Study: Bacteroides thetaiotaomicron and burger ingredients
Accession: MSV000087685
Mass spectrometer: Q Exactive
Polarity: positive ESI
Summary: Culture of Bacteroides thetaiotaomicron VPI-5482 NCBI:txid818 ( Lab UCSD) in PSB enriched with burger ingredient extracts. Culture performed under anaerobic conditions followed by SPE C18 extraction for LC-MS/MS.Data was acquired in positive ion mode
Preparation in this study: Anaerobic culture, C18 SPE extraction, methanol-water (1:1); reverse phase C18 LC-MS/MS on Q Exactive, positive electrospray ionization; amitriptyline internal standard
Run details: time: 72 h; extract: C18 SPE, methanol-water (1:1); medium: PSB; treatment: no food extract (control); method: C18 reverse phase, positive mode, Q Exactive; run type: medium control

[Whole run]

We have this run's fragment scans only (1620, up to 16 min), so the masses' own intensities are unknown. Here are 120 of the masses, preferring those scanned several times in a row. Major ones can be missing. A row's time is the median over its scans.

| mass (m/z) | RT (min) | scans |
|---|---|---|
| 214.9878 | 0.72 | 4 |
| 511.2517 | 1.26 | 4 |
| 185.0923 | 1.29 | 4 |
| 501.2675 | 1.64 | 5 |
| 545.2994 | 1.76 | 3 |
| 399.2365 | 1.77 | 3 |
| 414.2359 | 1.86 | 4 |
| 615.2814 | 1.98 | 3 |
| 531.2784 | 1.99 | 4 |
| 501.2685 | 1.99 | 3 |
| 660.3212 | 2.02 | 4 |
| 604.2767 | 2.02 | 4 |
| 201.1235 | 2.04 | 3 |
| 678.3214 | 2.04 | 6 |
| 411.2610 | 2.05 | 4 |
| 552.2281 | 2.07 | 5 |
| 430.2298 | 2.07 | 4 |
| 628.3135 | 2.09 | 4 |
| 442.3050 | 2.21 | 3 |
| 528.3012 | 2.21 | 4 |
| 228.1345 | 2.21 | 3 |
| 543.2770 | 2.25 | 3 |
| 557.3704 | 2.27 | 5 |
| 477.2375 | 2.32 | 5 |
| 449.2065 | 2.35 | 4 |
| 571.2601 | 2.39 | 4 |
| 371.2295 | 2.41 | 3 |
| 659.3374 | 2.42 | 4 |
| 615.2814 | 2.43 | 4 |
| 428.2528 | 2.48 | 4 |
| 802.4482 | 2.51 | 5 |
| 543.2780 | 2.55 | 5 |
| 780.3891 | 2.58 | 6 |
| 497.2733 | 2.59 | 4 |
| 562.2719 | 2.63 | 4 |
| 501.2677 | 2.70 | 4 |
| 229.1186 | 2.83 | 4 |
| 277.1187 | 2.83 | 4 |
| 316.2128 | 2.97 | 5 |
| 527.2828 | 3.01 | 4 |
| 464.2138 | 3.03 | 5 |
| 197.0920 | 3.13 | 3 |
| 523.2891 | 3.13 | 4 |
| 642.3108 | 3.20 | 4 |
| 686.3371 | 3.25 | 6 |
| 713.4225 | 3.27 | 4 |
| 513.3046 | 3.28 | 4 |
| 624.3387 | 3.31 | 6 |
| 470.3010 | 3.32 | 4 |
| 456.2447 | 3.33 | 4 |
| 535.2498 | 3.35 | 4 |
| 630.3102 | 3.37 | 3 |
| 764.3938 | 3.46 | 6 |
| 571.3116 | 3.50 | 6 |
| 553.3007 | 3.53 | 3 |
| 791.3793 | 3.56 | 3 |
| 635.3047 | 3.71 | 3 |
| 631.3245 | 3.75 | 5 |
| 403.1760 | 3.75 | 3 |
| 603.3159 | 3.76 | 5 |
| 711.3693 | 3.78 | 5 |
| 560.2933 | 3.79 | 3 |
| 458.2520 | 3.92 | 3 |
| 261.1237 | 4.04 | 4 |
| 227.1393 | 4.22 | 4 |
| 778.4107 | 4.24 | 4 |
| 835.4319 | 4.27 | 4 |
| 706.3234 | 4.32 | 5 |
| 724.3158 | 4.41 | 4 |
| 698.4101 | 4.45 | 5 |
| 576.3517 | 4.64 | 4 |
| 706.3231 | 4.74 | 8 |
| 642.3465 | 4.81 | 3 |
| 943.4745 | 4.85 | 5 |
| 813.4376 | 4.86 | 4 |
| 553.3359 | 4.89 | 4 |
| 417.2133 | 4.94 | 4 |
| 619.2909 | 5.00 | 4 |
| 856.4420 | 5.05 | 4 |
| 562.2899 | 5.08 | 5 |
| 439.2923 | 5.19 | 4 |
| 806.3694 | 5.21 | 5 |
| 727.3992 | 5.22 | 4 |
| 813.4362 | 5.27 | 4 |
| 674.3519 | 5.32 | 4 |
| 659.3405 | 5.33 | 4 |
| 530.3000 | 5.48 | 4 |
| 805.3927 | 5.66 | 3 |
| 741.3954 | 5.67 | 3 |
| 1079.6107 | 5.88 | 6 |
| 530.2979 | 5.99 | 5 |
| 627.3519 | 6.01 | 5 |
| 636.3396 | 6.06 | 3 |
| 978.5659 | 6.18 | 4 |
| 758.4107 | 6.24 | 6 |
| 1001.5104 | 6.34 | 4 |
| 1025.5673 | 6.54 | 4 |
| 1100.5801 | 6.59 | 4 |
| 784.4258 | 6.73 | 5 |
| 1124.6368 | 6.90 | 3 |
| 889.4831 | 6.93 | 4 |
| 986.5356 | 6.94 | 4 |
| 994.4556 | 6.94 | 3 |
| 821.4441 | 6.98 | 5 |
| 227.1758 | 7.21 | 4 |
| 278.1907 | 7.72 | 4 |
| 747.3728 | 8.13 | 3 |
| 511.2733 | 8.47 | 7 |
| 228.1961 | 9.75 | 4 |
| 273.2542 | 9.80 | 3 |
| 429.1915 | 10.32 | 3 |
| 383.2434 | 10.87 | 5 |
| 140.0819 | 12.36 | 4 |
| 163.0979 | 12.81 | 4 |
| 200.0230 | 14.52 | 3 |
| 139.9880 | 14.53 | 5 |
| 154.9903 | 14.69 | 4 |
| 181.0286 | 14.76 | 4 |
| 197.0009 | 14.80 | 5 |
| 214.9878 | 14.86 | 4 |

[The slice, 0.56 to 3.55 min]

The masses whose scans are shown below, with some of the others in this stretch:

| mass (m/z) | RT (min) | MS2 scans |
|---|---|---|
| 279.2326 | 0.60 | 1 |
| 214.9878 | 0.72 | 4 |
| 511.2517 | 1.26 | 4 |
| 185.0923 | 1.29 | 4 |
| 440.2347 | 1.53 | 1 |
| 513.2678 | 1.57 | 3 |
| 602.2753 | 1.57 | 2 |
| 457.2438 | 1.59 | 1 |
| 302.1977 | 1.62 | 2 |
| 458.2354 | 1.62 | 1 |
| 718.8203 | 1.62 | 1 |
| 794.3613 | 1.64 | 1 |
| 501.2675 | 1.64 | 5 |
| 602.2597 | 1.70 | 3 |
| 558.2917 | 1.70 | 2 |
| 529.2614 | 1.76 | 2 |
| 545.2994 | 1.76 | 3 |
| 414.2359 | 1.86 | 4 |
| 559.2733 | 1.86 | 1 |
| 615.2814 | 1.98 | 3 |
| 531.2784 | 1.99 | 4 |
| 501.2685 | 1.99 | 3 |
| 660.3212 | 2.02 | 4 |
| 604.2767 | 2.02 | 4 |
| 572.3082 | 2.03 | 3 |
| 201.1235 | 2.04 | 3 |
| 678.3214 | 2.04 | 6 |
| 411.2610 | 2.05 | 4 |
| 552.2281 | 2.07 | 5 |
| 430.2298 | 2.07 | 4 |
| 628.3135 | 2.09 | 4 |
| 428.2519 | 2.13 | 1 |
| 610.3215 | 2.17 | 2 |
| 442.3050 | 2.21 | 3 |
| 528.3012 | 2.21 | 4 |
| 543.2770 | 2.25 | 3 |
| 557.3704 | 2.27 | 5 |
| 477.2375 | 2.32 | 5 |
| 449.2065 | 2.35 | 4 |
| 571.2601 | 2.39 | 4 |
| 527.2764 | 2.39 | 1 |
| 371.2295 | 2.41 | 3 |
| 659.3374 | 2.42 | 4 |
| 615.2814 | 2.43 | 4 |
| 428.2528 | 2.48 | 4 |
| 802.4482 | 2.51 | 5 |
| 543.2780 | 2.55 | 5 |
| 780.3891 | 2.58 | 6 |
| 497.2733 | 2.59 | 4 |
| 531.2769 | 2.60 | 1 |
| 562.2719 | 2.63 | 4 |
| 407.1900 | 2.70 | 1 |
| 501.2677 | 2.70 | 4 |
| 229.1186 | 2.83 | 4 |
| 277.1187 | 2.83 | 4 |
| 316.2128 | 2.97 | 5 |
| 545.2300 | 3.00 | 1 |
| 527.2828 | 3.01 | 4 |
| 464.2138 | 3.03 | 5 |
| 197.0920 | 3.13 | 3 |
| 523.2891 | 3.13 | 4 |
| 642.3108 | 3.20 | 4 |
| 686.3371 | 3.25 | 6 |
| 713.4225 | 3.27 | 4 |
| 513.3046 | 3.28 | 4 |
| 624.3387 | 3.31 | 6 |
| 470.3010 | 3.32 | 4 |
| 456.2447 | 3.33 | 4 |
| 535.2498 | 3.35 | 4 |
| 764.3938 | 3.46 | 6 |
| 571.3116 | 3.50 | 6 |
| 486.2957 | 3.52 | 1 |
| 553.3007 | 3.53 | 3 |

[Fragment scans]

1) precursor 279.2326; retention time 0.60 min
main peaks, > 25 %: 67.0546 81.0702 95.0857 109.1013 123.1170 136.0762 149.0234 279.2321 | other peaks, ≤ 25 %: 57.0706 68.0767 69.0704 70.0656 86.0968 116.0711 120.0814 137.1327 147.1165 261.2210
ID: Low-mass fragments fit 147.1165 C11H15+, 137.1327 C10H17+, 123.1170 C9H15+, 109.1013 C8H13+, 95.0857 C7H11+, 86.0968 C5H12N+, 81.0702 C6H9+, 70.0656 C4H8N+, 69.0704 C5H9+, 67.0546 C5H7+, 57.0706 C4H9+.

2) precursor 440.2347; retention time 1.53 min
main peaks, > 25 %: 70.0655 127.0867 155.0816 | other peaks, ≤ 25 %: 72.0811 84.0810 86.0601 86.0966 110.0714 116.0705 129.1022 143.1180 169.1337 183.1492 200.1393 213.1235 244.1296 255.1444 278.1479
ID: Low-mass fragments fit 155.0816 C7H11N2O2+, 129.1022 C6H13N2O+, 127.0867 C6H11N2O+, 86.0966 C5H12N+, 86.0601 C4H8NO+, 72.0811 C4H10N+, 70.0655 C4H8N+.

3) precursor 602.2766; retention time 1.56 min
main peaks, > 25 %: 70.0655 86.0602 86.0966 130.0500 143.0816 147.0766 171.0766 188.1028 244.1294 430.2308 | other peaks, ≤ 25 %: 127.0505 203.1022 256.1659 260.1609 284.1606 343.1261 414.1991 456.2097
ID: Low-mass fragments fit 171.0766 C7H11N2O3+, 147.0766 C5H11N2O3+, 143.0816 C6H11N2O2+, 130.0500 C5H8NO3+, 127.0505 C5H7N2O2+, 86.0966 C5H12N+, 86.0602 C4H8NO+, 70.0655 C4H8N+.

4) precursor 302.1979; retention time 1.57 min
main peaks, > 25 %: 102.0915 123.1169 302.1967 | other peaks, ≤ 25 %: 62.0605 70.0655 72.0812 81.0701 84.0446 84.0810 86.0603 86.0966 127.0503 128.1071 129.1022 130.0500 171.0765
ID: Tentatively CC1(C)CC(OC(=O)CCC(=O)O)CC(C)(C)N1CCO (C15H27NO5, [M+H]+). (p = 0.54).
Candidates for C15H27NO5 [M+H]+, with the chance of each: CC1(C)CC(OC(=O)CCC(=O)O)CC(C)(C)N1CCO, p=0.54; CC1(C)CC(O)CC(C)(C)N1CCOC(=O)CCC(=O)O, p=0.07; CCON1C(C)(C)CC(OC(=O)CCC(=O)O)CC1(C)C, p=0.03; none of these, p=0.36
Peak assignments: 302.1967 C15H28NO5+ precursor; 128.1071 C7H14NO+ loss of C8H14O4; 123.1169 C9H15+ loss of C6H13NO5; 102.0915 C5H12NO+; 86.0966 C5H12N+; 84.0810 C5H10N+; 81.0701 C6H9+; 72.0812 C4H10N+; 70.0655 C4H8N+; 62.0605 C2H8NO+

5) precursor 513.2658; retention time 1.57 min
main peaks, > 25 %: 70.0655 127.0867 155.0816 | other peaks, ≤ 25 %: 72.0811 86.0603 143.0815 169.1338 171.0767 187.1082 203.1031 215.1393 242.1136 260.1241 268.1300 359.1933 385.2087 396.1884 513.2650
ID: Ion C22H37N6O8+, likely [M+H]+ of C22H36N6O8; structure open. (p = 0.79).
Candidates for C22H36N6O8 [M+H]+, with the chance of each: CC(C)C(NC(=O)C1CCCN1C(=O)CN)C(=O)NCC(=O)N1CCCC1C(=O)NC(CO)C(=O)O, p=0.15; CC(NC(=O)C1CC(O)CN1C(=O)CNC(=O)C(NC(=O)C1CCCN1C(=O)CN)C(C)C)C(=O)O (in silico), p=0.09; none of these, p=0.76
Peak assignments: 513.2650 C22H37N6O8+ precursor; 396.1884 C17H26N5O6+ loss of C5H11NO2; 385.2087 C17H29N4O6+ loss of C5H8N2O2; 268.1300 C12H18N3O4+; 260.1241 C10H18N3O5+; 242.1136 C10H16N3O4+; 215.1393 C10H19N2O3+; 203.1031 C8H15N2O4+; 171.0767 C7H11N2O3+; 169.1338 C9H17N2O+; 155.0816 C7H11N2O2+; 143.0815 C6H11N2O2+; 127.0867 C6H11N2O+; 86.0603 C4H8NO+; 72.0811 C4H10N+; 70.0655 C4H8N+

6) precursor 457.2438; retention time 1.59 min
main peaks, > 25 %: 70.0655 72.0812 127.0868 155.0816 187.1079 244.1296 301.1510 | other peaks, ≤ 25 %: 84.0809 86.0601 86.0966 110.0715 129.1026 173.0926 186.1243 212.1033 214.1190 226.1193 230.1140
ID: Low-mass fragments fit 155.0816 C7H11N2O2+, 129.1026 C6H13N2O+, 127.0868 C6H11N2O+, 86.0966 C5H12N+, 86.0601 C4H8NO+, 72.0812 C4H10N+, 70.0655 C4H8N+.

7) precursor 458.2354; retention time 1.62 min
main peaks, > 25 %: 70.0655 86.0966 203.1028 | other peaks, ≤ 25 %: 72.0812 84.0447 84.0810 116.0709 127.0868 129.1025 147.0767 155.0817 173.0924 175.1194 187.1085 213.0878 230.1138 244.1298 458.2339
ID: Ion formula probably C18H32N7O7+. This ion alone may not settle the call. (p = 0.58).
Peak assignments: 458.2339 C18H32N7O7+ precursor; 230.1138 C9H16N3O4+; 203.1028 C8H15N2O4+; 187.1085 C8H15N2O3+; 175.1194 C6H15N4O2+; 155.0817 C7H11N2O2+; 129.1025 C6H13N2O+; 127.0868 C6H11N2O+; 86.0966 C5H12N+; 84.0810 C5H10N+; 72.0812 C4H10N+; 70.0655 C4H8N+

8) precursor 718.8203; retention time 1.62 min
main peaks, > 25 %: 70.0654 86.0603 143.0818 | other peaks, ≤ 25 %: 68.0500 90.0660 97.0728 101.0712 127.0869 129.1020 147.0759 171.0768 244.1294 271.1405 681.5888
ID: Low-mass fragments fit 171.0768 C7H11N2O3+, 147.0759 C5H11N2O3+, 143.0818 C6H11N2O2+, 127.0869 C6H11N2O+, 101.0712 C4H9N2O+, 86.0603 C4H8NO+, 70.0654 C4H8N+, 68.0500 C4H6N+.

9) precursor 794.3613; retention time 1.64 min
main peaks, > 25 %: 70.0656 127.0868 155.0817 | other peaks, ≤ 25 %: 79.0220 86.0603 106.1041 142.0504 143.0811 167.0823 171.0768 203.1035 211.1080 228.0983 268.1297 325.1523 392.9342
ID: Low-mass fragments fit 171.0768 C7H11N2O3+, 155.0817 C7H11N2O2+, 143.0811 C6H11N2O2+, 142.0504 C6H8NO3+, 127.0868 C6H11N2O+, 86.0603 C4H8NO+, 70.0656 C4H8N+.

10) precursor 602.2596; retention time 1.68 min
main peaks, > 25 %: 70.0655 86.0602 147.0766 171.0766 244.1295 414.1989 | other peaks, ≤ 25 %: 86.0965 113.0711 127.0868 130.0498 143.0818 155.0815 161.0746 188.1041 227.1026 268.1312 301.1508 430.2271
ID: Ion C24H40N7O9S+, likely [M+H]+ of C24H39N7O9S; structure open. (p = 0.79).
Peak assignments: 414.1989 C17H28N5O7+ loss of C7H12N2O2S; 268.1312 C13H14N7+; 244.1295 C10H18N3O4+; 227.1026 C10H15N2O4+; 171.0766 C7H11N2O3+; 161.0746 C6H13N2OS+; 155.0815 C7H11N2O2+; 147.0766 C5H11N2O3+; 143.0818 C6H11N2O2+; 130.0498 C5H8NO3+; 127.0868 C6H11N2O+; 113.0711 C5H9N2O+; 86.0965 C5H12N+; 86.0602 C4H8NO+; 70.0655 C4H8N+

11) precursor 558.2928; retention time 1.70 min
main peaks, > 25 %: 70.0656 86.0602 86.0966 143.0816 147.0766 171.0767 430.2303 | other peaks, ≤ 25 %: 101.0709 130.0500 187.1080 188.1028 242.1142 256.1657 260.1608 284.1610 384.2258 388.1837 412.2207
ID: Low-mass fragments fit 171.0767 C7H11N2O3+, 147.0766 C5H11N2O3+, 143.0816 C6H11N2O2+, 130.0500 C5H8NO3+, 101.0709 C4H9N2O+, 86.0966 C5H12N+, 86.0602 C4H8NO+, 70.0656 C4H8N+. Formula candidates: C28H40N5O7+ 0.11.

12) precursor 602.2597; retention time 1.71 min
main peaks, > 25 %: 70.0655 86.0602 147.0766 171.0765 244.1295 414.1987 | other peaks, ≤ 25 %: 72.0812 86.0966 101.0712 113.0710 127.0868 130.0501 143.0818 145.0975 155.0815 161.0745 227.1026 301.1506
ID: Ion C24H40N7O9S+, likely [M+H]+ of C24H39N7O9S; structure open. (p = 0.79).
Peak assignments: 414.1987 C17H28N5O7+ loss of C7H12N2O2S; 244.1295 C10H18N3O4+; 227.1026 C10H15N2O4+; 171.0765 C7H11N2O3+; 155.0815 C7H11N2O2+; 147.0766 C5H11N2O3+; 145.0975 C6H13N2O2+; 143.0818 C6H11N2O2+; 130.0501 C5H8NO3+; 127.0868 C6H11N2O+; 113.0710 C5H9N2O+; 86.0966 C5H12N+; 86.0602 C4H8NO+; 72.0812 C4H10N+; 70.0655 C4H8N+

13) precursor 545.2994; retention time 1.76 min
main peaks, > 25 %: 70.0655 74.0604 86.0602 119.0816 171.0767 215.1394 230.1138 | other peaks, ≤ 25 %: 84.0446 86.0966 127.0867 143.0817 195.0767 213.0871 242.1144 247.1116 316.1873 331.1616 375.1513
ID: Low-mass fragments fit 171.0767 C7H11N2O3+, 143.0817 C6H11N2O2+, 127.0867 C6H11N2O+, 119.0816 C4H11N2O2+, 86.0966 C5H12N+, 86.0602 C4H8NO+, 84.0446 C4H6NO+, 74.0604 C3H8NO+, 70.0655 C4H8N+.

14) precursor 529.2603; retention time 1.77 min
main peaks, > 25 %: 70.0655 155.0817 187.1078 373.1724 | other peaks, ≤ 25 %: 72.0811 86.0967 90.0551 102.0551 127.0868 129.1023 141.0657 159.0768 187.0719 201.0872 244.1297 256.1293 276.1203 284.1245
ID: Ion C22H37N6O9+, likely [M+H]+ of C22H36N6O9; structure open. (p = 0.89).
Peak assignments: 373.1724 C15H25N4O7+ loss of C7H12N2O2; 284.1245 C12H18N3O5+; 244.1297 C10H18N3O4+; 201.0872 C8H13N2O4+; 187.1078 C8H15N2O3+; 187.0719 C7H11N2O4+; 159.0768 C6H11N2O3+; 155.0817 C7H11N2O2+; 141.0657 C6H9N2O2+; 129.1023 C6H13N2O+; 127.0868 C6H11N2O+; 102.0551 C4H8NO2+; 90.0551 C3H8NO2+; 72.0811 C4H10N+; 70.0655 C4H8N+

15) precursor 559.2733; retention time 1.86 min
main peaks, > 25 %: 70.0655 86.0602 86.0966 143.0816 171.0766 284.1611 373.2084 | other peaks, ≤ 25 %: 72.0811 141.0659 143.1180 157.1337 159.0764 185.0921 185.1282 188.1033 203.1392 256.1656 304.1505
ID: Ion C23H39N6O10+, likely [M+H]+ of C23H38N6O10; structure open. (p = 0.89). Class: Carboxylic acids and derivatives.
Peak assignments: 304.1505 C12H22N3O6+; 284.1611 C13H22N3O4+; 256.1656 C12H22N3O3+; 203.1392 C9H19N2O3+; 188.1033 C7H14N3O3+; 185.1282 C9H17N2O2+; 185.0921 C8H13N2O3+; 171.0766 C7H11N2O3+; 159.0764 C6H11N2O3+; 157.1337 C8H17N2O+; 143.1180 C7H15N2O+; 143.0816 C6H11N2O2+; 141.0659 C6H9N2O2+; 86.0966 C5H12N+; 86.0602 C4H8NO+; 72.0811 C4H10N+; 70.0655 C4H8N+

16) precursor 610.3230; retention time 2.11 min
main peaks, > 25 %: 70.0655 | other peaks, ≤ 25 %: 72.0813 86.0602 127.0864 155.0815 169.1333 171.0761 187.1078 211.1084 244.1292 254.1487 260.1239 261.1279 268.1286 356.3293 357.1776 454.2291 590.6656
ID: Ion formula probably C27H44N7O9+. (p = 0.72).
Peak assignments: 454.2291 C20H32N5O7+ loss of C7H12N2O2; 357.1776 C15H25N4O6+; 268.1286 C12H18N3O4+; 187.1078 C8H15N2O3+; 171.0761 C7H11N2O3+; 155.0815 C7H11N2O2+; 127.0864 C6H11N2O+; 86.0602 C4H8NO+; 72.0813 C4H10N+; 70.0655 C4H8N+

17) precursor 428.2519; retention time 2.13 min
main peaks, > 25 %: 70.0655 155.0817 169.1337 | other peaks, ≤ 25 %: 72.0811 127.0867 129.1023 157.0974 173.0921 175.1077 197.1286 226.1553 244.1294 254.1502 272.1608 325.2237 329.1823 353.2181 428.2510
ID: Ion formula probably C19H34N5O6+. The call may need more than this one scan. (p = 0.54).
Candidates for C19H33N5O6 [M+H]+, with the chance of each: CC(C)C(N)C(=O)N1CCCC1C(=O)NCC(=O)NC(C(=O)NCC(=O)O)C(C)C, p=0.34; none of these, p=0.66
Peak assignments: 428.2510 C19H34N5O6+ precursor; 353.2181 C17H29N4O4+ loss of C2H5NO2; 329.1823 C14H25N4O5+ loss of C5H9NO; 325.2237 C16H29N4O3+ loss of C3H5NO3; 272.1608 C12H22N3O4+ loss of C7H12N2O2; 254.1502 C12H20N3O3+ loss of C7H14N2O3; 244.1294 C10H18N3O4+ loss of C9H16N2O2; 226.1553 C11H20N3O2+; 197.1286 C10H17N2O2+; 175.1077 C7H15N2O3+; 173.0921 C7H13N2O3+; 169.1337 C9H17N2O+; 157.0974 C7H13N2O2+; 155.0817 C7H11N2O2+; 129.1023 C6H13N2O+; 127.0867 C6H11N2O+; 72.0811 C4H10N+; 70.0655 C4H8N+

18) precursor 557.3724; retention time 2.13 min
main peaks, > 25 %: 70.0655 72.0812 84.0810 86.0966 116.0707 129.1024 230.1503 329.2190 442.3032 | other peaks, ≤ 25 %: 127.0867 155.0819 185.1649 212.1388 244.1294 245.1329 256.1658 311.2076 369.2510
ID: Low-mass fragments fit 155.0819 C7H11N2O2+, 129.1024 C6H13N2O+, 127.0867 C6H11N2O+, 116.0707 C5H10NO2+, 86.0966 C5H12N+, 84.0810 C5H10N+, 72.0812 C4H10N+, 70.0655 C4H8N+.

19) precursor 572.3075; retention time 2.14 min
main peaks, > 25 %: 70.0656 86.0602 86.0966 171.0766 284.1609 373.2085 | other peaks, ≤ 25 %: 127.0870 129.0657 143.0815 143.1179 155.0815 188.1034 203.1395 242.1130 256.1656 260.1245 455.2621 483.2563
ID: Ion formula probably C24H42N7O9+. This ion alone may not settle the call. (p = 0.69).
Peak assignments: 483.2563 C21H35N6O7+ loss of C3H7NO2; 455.2621 C20H35N6O6+ loss of C4H7NO3; 373.2085 C16H29N4O6+ loss of C8H13N3O3; 256.1656 C12H22N3O3+; 242.1130 C10H16N3O4+; 203.1395 C9H19N2O3+; 188.1034 C7H14N3O3+; 171.0766 C7H11N2O3+; 155.0815 C7H11N2O2+; 143.1179 C7H15N2O+; 143.0815 C6H11N2O2+; 129.0657 C5H9N2O2+; 127.0870 C6H11N2O+; 86.0966 C5H12N+; 86.0602 C4H8NO+; 70.0656 C4H8N+

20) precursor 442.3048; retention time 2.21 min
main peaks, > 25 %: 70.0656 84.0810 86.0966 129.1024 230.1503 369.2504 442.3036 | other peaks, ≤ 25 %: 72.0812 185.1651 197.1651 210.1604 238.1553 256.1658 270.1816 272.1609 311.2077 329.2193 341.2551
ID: Low-mass fragments fit 129.1024 C6H13N2O+, 86.0966 C5H12N+, 84.0810 C5H10N+, 72.0812 C4H10N+, 70.0656 C4H8N+. Formula candidates: C21H40N5O5+ 0.31.

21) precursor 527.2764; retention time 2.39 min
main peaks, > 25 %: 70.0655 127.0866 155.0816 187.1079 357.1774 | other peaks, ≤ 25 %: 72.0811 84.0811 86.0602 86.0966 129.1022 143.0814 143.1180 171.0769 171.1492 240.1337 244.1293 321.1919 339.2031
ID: Low-mass fragments fit 171.0769 C7H11N2O3+, 155.0816 C7H11N2O2+, 143.1180 C7H15N2O+, 143.0814 C6H11N2O2+, 127.0866 C6H11N2O+, 86.0966 C5H12N+, 86.0602 C4H8NO+, 84.0811 C5H10N+, 72.0811 C4H10N+, 70.0655 C4H8N+.

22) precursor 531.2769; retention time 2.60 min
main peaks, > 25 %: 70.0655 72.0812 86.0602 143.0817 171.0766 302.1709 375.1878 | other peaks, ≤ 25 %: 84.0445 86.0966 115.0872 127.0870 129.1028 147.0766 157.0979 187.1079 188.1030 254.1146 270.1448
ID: Ion formula probably C22H39N6O9+. This ion alone may not settle the call. (p = 0.83).
Peak assignments: 375.1878 C15H27N4O7+ loss of C7H12N2O2; 302.1709 C13H24N3O5+; 270.1448 C12H20N3O4+; 254.1146 C11H16N3O4+; 188.1030 C7H14N3O3+; 187.1079 C8H15N2O3+; 171.0766 C7H11N2O3+; 157.0979 C7H13N2O2+; 147.0766 C5H11N2O3+; 143.0817 C6H11N2O2+; 129.1028 C6H13N2O+; 127.0870 C6H11N2O+; 115.0872 C5H11N2O+; 86.0966 C5H12N+; 86.0602 C4H8NO+; 84.0445 C4H6NO+; 72.0812 C4H10N+; 70.0655 C4H8N+

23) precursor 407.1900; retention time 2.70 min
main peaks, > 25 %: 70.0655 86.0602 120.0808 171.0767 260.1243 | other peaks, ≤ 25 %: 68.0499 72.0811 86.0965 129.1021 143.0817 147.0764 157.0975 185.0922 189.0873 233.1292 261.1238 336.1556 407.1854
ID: Low-mass fragments fit 171.0767 C7H11N2O3+, 157.0975 C7H13N2O2+, 147.0764 C5H11N2O3+, 143.0817 C6H11N2O2+, 120.0808 C8H10N+, 86.0965 C5H12N+, 86.0602 C4H8NO+, 72.0811 C4H10N+, 70.0655 C4H8N+, 68.0499 C4H6N+.

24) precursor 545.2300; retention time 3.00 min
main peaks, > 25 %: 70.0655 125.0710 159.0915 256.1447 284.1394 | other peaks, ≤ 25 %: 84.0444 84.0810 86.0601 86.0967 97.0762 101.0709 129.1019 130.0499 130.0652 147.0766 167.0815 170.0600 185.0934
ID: Low-mass fragments fit 159.0915 C10H11N2+, 147.0766 C5H11N2O3+, 130.0652 C9H8N+, 130.0499 C5H8NO3+, 125.0710 C6H9N2O+, 86.0967 C5H12N+, 70.0655 C4H8N+. Formula candidates: C19H37N4O14+ 0.34.

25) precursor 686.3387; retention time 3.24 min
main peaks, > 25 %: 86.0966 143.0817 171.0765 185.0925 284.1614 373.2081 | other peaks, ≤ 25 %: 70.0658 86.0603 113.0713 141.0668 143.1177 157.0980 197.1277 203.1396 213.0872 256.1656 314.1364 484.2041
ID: Ion C29H48N7O12+, likely [M+H]+ of C29H47N7O12; structure open. (p = 0.71).
Peak assignments: 484.2041 C20H30N5O9+; 256.1656 C12H22N3O3+; 213.0872 C9H13N2O4+; 203.1396 C9H19N2O3+; 185.0925 C8H13N2O3+; 171.0765 C7H11N2O3+; 157.0980 C7H13N2O2+; 143.1177 C7H15N2O+; 143.0817 C6H11N2O2+; 141.0668 C6H9N2O2+; 113.0713 C5H9N2O+; 86.0966 C5H12N+; 86.0603 C4H8NO+; 70.0658 C4H8N+

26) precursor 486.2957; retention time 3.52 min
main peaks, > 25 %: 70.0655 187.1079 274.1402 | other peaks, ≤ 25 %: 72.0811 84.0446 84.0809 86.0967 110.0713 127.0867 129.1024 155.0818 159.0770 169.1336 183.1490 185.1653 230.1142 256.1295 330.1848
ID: Low-mass fragments fit 159.0770 C6H11N2O3+, 155.0818 C7H11N2O2+, 129.1024 C6H13N2O+, 127.0867 C6H11N2O+, 86.0967 C5H12N+, 84.0809 C5H10N+, 72.0811 C4H10N+, 70.0655 C4H8N+. Formula candidates: C27H40N3O5+ 0.09.

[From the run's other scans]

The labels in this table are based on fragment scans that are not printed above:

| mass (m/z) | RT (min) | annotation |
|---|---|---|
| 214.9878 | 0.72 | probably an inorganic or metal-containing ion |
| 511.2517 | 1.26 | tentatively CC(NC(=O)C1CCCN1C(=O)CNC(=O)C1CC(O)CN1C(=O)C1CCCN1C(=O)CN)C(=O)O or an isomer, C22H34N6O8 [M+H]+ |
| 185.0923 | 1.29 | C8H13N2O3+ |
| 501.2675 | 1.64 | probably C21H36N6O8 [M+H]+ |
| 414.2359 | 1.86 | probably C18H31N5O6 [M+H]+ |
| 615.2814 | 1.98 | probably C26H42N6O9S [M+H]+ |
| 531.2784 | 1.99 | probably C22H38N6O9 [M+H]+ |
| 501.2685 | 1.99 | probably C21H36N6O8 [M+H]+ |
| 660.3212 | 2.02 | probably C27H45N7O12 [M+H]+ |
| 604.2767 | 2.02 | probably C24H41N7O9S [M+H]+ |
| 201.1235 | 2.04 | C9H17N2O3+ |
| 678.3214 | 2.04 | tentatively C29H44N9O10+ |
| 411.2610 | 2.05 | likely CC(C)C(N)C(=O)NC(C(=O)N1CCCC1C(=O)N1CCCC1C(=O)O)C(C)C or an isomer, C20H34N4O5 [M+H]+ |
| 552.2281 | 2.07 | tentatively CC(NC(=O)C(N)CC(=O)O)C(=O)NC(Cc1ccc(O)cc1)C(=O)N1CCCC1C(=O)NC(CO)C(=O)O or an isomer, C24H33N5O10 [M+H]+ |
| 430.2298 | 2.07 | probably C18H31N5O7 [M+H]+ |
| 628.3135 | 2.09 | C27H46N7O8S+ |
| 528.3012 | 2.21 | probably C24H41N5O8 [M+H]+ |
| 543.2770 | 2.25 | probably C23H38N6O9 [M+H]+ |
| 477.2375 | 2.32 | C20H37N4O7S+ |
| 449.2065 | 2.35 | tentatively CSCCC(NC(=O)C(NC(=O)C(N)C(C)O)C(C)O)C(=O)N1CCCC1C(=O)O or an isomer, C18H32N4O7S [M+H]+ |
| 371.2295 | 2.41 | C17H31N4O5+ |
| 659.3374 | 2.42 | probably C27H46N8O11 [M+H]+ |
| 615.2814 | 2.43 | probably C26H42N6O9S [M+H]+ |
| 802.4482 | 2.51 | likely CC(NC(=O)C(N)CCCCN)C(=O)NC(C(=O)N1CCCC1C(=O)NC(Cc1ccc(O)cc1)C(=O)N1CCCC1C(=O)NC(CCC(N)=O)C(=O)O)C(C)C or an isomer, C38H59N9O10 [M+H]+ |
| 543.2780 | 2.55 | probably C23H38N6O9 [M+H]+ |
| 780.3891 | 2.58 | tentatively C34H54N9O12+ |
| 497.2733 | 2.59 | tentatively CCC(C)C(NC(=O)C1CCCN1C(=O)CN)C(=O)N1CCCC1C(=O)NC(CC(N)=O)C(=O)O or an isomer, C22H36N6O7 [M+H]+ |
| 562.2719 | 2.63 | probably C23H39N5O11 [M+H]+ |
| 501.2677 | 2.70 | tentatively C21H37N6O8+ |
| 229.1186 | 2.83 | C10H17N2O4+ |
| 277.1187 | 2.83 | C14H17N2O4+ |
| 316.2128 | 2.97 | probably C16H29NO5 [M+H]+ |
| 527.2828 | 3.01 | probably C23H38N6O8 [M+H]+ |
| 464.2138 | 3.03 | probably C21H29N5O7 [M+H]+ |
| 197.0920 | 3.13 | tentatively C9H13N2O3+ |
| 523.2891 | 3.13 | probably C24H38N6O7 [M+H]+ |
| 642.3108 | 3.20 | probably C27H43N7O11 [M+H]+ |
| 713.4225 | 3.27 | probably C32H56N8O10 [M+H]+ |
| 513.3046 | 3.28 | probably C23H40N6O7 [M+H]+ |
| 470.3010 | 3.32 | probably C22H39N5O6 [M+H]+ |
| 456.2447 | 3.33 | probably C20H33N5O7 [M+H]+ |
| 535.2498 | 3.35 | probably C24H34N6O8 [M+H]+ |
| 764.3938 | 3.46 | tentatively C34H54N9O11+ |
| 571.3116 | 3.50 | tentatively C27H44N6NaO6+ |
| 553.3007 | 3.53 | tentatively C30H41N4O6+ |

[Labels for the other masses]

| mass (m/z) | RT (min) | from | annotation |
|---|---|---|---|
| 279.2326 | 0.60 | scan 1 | unknown |
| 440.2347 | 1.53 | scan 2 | unknown |
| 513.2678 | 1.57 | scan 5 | probably C22H36N6O8 [M+H]+ |
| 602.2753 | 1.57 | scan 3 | unknown |
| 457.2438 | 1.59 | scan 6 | unknown |
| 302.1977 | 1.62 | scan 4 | tentatively CC1(C)CC(OC(=O)CCC(=O)O)CC(C)(C)N1CCO, C15H27NO5 [M+H]+, usually a lab contaminant |
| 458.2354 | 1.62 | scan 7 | tentatively C18H32N7O7+ |
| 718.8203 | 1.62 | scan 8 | unknown |
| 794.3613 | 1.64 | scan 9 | unknown |
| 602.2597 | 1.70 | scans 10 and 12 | probably C24H39N7O9S [M+H]+ |
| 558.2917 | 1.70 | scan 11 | unknown |
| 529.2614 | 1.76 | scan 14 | probably C22H36N6O9 [M+H]+ |
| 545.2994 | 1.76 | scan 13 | unknown |
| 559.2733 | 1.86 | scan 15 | probably C23H38N6O10 [M+H]+ |
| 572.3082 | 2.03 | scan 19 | tentatively C24H42N7O9+ |
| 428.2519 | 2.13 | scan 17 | tentatively C19H34N5O6+ |
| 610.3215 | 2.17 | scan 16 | tentatively C27H44N7O9+ |
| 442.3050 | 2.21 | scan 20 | unknown |
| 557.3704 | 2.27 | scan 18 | unknown |
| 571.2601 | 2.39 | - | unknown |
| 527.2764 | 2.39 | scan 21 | unknown |
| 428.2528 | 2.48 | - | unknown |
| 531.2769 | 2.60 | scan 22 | tentatively C22H39N6O9+ |
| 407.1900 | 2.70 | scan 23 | unknown |
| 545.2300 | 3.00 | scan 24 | unknown |
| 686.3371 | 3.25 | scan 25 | probably C29H47N7O12 [M+H]+ |
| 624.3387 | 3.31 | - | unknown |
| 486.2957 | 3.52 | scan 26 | unknown |